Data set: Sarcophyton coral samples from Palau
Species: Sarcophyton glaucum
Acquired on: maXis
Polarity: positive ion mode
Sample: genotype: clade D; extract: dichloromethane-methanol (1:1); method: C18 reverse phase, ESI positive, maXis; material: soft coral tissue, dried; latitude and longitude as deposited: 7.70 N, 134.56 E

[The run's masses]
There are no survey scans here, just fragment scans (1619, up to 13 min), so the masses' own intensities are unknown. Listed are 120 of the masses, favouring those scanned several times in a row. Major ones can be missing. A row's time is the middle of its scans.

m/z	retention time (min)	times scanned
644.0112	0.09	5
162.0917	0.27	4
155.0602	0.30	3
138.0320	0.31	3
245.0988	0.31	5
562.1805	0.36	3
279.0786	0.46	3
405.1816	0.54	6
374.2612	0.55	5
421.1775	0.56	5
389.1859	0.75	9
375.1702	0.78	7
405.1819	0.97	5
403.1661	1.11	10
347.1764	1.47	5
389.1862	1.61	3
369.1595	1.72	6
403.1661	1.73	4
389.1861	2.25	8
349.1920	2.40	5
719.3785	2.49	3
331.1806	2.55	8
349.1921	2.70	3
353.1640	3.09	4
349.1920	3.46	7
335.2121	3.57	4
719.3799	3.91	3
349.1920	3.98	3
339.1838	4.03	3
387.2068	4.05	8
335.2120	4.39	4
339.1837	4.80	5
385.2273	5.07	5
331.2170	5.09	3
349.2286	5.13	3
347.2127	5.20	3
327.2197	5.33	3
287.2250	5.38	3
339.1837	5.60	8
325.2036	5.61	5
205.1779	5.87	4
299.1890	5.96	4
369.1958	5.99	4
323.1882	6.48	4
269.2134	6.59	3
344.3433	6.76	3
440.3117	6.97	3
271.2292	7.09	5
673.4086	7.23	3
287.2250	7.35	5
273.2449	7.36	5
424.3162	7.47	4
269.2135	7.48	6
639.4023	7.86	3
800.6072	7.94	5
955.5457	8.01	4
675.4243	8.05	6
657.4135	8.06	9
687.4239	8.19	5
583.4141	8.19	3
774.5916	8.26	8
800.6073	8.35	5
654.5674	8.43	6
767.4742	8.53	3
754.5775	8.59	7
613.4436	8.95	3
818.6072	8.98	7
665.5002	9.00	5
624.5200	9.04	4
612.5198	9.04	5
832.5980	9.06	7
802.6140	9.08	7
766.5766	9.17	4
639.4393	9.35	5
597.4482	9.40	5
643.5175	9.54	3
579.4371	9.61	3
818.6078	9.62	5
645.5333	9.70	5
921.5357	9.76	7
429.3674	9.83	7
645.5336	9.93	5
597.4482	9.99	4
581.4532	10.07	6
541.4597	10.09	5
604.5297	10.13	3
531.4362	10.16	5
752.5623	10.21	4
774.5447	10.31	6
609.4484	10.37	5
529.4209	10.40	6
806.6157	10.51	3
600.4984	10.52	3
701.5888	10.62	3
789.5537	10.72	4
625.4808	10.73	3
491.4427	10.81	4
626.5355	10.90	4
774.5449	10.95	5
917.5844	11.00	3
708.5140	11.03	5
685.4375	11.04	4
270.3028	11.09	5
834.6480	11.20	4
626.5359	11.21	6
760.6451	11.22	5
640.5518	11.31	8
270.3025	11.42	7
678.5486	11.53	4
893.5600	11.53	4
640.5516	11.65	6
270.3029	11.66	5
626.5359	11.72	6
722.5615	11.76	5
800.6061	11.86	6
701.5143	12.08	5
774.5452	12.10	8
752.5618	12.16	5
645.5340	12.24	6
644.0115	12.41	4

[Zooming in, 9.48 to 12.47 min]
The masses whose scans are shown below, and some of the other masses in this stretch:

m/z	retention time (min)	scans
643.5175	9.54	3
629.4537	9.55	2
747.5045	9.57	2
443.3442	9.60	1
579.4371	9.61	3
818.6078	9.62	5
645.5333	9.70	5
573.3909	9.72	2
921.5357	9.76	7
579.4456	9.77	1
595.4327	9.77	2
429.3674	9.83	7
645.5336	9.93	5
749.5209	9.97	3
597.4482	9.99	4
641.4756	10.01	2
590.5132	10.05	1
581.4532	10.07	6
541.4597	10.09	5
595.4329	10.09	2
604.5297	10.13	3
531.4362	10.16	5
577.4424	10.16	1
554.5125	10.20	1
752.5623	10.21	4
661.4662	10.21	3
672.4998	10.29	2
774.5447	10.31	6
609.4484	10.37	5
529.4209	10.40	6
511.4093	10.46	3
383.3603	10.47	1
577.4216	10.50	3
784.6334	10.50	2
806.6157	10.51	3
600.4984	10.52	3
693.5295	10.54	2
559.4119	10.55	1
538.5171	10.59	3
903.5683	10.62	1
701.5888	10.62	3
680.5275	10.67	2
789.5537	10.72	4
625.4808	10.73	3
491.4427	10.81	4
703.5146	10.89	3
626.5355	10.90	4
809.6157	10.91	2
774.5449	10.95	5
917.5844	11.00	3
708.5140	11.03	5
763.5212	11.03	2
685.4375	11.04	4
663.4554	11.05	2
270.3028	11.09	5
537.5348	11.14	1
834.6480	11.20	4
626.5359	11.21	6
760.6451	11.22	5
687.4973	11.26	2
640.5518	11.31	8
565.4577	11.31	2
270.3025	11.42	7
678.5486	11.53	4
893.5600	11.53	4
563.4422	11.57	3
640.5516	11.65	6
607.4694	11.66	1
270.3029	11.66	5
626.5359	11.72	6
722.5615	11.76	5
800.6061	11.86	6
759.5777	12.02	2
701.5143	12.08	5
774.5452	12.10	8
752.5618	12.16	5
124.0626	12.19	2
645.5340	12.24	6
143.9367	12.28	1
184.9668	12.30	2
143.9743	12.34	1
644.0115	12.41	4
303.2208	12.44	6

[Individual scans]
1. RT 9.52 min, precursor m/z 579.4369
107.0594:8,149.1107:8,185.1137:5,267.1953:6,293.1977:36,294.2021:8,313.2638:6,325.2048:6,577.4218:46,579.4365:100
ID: No formula scored well. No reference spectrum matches.

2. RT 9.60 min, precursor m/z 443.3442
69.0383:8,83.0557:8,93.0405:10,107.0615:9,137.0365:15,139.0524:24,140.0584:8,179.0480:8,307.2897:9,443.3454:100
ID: No formula scored well. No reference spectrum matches.

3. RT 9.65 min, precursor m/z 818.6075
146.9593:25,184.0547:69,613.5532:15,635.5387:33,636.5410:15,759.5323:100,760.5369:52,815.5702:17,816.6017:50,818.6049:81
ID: Precursor loses C3H9N to 759.5323. No formula scored well. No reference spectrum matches.

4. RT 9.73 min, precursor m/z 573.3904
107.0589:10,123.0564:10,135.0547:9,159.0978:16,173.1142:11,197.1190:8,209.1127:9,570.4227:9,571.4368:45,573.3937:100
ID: No formula scored well. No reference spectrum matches.

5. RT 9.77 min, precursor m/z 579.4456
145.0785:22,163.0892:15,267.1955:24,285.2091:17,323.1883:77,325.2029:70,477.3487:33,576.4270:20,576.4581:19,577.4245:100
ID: No formula scored well. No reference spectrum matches.

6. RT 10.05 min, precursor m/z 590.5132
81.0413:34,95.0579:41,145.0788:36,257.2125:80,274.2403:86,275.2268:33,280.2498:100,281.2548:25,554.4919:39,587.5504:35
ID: Precursor loses 2 H2O to 554.4919. No formula scored well. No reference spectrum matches.

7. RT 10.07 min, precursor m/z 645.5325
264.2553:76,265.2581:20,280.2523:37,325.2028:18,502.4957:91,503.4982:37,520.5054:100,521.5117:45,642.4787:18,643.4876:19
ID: Ranked ion formulas (unconfirmed): C38H69N4O4+ 0.16. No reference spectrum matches.

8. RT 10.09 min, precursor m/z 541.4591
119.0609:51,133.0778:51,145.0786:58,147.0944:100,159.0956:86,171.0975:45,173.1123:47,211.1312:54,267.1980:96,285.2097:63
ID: Low-mass fragments fit 119.0609 C7H7N2+. No formula scored well. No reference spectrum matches.

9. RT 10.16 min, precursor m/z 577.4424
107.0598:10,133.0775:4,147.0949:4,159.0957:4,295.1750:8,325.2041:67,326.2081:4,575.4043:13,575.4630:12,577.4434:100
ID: Low-mass fragments fit 107.0598 C6H7N2+. No formula scored well. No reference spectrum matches.

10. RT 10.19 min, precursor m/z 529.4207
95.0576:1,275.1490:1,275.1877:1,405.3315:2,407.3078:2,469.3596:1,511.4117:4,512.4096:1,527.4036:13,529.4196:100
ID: Ranked ion formulas (unconfirmed): C29H57N2O6+ 0.68. The first would be C29H56N2O6 as [M+H]+. Under C29H57N2O6+: assigned product ions: 511.4117 C29H55N2O5+, 405.3315 C21H45N2O5+, 275.1490 C13H23O6+. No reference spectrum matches.

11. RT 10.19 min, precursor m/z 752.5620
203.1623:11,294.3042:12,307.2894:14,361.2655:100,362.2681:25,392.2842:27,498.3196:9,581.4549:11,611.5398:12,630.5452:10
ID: Best ion formula, uncertain: C43H79NO7P+. This scan alone may not settle the call. (p = 0.80).
Annotated peaks: 581.4549 C31H66O7P+ | 611.5398 C41H71O3+ | 630.5452 C40H72NO4+

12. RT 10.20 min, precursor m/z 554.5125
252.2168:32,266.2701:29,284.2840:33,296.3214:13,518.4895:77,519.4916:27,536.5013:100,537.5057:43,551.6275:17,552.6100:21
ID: Precursor loses H2O to 536.5013, 2 H2O to 518.4895. No formula scored well. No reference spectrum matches.

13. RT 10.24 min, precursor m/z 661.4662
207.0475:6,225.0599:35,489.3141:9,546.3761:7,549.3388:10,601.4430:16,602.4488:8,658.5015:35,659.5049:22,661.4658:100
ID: Best ion formula, uncertain: C37H66NaO8+.

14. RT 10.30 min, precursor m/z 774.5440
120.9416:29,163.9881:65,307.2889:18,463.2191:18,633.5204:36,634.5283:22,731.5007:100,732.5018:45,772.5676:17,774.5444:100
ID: Best ion formula, uncertain: C43H78NNaO7P+. This ion alone may not settle the call. (p = 0.74).
Annotated peaks: 633.5204 C41H70NaO3+ | 634.5283 C37H74NNaO3P+ | 731.5007 C41H73NaO7P+ loss of C2H5N | 774.5444 precursor

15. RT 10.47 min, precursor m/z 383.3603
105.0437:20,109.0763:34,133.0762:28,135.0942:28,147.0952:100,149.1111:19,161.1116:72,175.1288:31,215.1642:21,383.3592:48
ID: Low-mass fragments fit 109.0763 C6H9N2+. No formula scored well. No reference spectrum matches.

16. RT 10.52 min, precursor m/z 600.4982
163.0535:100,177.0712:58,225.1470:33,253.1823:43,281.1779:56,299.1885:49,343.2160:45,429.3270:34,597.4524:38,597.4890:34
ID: No formula scored well. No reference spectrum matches.

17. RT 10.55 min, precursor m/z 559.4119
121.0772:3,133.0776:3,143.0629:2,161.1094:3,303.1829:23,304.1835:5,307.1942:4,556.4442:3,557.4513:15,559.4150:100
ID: No formula scored well. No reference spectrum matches.

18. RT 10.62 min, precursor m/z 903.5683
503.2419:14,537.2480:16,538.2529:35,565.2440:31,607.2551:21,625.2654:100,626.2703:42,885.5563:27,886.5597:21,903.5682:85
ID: Tentatively C=Cc1c(C)c2cc3nc(c4c5nc(cc6[nH]c(cc1[nH]2)c(C)c6CC)C(C)=C5C(=O)OC4(O)C(=O)OC)C(CCC(=O)OCC=C(C)CCCC(C)CCCC(C)CCCC(C)C)C3C or a related isomer (C55H74N4O7, [M+H]+). This scan alone may not settle the call. (p = 0.57).
Annotated peaks: 503.2419 C31H35O6+ | 537.2480 C32H33N4O4+ | 538.2529 C29H36N3O7+ | 565.2440 C33H33N4O5+ | 607.2551 C35H35N4O6+ | 625.2654 C35H37N4O7+ | 886.5597 C55H74N4O6+• | 903.5682 precursor

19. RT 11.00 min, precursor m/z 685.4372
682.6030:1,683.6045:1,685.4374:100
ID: Composition C42H63NaO4P+; not identified further. This ion alone may not settle the call.

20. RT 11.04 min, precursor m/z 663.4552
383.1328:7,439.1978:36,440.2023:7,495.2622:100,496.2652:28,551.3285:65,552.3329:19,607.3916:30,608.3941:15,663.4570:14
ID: Composition C42H64O4P+; not identified further. This scan alone may not settle the call.

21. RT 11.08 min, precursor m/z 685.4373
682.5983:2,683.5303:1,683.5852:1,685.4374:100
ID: Composition C42H63NaO4P+; not identified further. This ion alone may not settle the call.

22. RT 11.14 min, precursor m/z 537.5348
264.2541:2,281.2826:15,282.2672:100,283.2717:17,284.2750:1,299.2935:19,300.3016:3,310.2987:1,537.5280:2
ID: Ranked ion formulas (unconfirmed): C34H69N2O2+ 0.08. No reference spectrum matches.

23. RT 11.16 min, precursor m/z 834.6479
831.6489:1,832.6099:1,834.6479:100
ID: Best ion formula, uncertain: C47H89NNaO9+. This ion alone may not settle the call.

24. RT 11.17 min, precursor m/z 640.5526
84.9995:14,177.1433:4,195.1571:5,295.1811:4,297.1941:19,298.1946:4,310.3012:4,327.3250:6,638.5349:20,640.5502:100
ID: No formula scored well. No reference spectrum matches.

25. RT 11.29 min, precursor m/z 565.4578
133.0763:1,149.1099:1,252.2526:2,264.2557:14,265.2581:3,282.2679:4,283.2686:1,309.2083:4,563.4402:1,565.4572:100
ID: Ranked ion formulas (unconfirmed): C33H61N2O5+ 0.11. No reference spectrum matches.

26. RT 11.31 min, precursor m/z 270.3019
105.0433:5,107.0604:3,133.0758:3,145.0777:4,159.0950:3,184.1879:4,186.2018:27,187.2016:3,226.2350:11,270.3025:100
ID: No formula scored well. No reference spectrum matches.

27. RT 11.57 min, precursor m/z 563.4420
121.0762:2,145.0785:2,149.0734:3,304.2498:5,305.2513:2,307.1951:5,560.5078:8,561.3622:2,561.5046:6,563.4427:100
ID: No formula scored well. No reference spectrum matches.

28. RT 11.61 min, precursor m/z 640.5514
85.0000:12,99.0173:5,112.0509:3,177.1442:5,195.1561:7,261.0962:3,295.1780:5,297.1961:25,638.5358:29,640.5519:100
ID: Low-mass fragments fit 112.0509 C4H6N3O+. No formula scored well. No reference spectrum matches.

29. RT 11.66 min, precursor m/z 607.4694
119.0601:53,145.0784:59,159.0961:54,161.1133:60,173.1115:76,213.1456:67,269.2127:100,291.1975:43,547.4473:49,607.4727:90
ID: Best ion formula, uncertain: C38H64NaO4+. This scan alone may not settle the call. Some main peaks are unassigned, so the spectrum may be mixed.

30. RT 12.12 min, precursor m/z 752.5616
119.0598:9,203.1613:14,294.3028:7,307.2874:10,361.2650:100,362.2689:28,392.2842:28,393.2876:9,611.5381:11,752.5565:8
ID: Tentatively the lipid PE O-38:5 (C43H78NO7P, [M+H]+). This scan alone may not settle the call. (p = 0.69).
Annotated peaks: 611.5381 C41H71O3+ | 752.5565 precursor

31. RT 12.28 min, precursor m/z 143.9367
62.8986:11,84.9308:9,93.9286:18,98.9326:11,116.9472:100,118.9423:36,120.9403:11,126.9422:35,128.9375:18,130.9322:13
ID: Reads as inorganic or metal-containing ion. (p = 0.80)

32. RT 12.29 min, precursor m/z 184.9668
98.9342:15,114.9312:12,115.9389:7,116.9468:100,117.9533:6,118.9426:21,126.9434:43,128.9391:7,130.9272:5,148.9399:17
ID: Reads as inorganic or metal-containing ion. (p = 0.80)

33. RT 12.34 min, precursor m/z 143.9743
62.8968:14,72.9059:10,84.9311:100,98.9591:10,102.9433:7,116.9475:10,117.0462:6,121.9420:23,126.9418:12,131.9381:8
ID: Reads as inorganic or metal-containing ion. (p = 0.80)

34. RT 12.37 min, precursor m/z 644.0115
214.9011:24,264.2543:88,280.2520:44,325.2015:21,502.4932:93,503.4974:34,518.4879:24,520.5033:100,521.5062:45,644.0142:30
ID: Reads as inorganic or metal-containing ion. This scan alone may not settle the call. (p = 0.78)

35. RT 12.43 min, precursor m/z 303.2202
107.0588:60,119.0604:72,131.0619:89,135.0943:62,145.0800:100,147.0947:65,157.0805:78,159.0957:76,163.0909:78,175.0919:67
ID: No formula scored well. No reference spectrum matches.

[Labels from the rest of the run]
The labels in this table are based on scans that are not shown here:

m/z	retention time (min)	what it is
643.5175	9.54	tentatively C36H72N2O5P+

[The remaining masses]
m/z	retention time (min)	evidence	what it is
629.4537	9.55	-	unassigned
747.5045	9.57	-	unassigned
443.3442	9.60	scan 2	unassigned
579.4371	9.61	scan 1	unassigned
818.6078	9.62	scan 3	unassigned
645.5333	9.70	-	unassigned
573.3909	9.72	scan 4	unassigned
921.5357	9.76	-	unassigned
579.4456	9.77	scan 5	unassigned
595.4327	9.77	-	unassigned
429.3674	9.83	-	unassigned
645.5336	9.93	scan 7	unassigned
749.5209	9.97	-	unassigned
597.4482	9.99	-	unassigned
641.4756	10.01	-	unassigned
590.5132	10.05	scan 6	unassigned
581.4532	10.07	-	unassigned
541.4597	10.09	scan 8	unassigned
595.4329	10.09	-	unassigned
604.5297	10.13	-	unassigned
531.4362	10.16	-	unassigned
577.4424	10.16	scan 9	unassigned
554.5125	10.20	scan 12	unassigned
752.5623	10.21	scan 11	tentatively C43H79NO7P+
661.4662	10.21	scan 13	tentatively C37H66NaO8+
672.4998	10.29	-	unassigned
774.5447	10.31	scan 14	tentatively C43H78NNaO7P+
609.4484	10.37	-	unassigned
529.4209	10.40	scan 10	unassigned
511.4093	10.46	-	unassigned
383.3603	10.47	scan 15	unassigned
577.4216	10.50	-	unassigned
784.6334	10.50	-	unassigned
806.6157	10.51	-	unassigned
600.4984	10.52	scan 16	unassigned
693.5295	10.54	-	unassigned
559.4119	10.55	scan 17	unassigned
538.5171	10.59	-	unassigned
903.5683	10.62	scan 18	tentatively C=Cc1c(C)c2cc3nc(c4c5nc(cc6[nH]c(cc1[nH]2)c(C)c6CC)C(C)=C5C(=O)OC4(O)C(=O)OC)C(CCC(=O)OCC=C(C)CCCC(C)CCCC(C)CCCC(C)C)C3C or an isomer, C55H74N4O7 [M+H]+
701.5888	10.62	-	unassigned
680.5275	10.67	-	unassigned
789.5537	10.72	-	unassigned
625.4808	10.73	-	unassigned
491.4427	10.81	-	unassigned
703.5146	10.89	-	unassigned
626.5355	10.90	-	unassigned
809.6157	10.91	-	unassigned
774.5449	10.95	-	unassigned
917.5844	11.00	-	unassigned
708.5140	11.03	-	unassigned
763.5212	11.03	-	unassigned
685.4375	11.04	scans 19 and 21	probably C42H63NaO4P+
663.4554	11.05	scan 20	probably C42H64O4P+
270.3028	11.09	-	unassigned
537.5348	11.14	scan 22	unassigned
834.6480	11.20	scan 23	tentatively C47H89NNaO9+
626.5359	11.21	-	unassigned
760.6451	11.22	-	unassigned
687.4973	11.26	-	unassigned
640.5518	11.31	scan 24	unassigned
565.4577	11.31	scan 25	unassigned
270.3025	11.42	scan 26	unassigned
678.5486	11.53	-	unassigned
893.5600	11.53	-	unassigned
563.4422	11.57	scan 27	unassigned
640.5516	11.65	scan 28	unassigned
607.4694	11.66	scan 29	tentatively C38H64NaO4+ (the spectrum may be mixed)
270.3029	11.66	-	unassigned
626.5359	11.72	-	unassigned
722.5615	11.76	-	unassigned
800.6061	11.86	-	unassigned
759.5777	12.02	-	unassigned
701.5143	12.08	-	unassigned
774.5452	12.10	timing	probably [M+Na]+ of the molecule that gives 752.5618 (tentatively PE O-38:5)
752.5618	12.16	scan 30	tentatively PE O-38:5, C43H78NO7P [M+H]+
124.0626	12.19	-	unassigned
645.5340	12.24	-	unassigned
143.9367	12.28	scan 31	probably an inorganic or metal-containing ion
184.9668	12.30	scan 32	probably an inorganic or metal-containing ion
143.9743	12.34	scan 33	probably an inorganic or metal-containing ion
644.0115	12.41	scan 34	probably an inorganic or metal-containing ion
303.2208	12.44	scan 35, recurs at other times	unassigned (perhaps background, or a peak's tail)

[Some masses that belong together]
- At 12.16 min, 2 masses probably come from one molecule, tentatively PE O-38:5 (C43H78NO7P): 752.5618 [M+H]+ and 774.5452 [M+Na]+.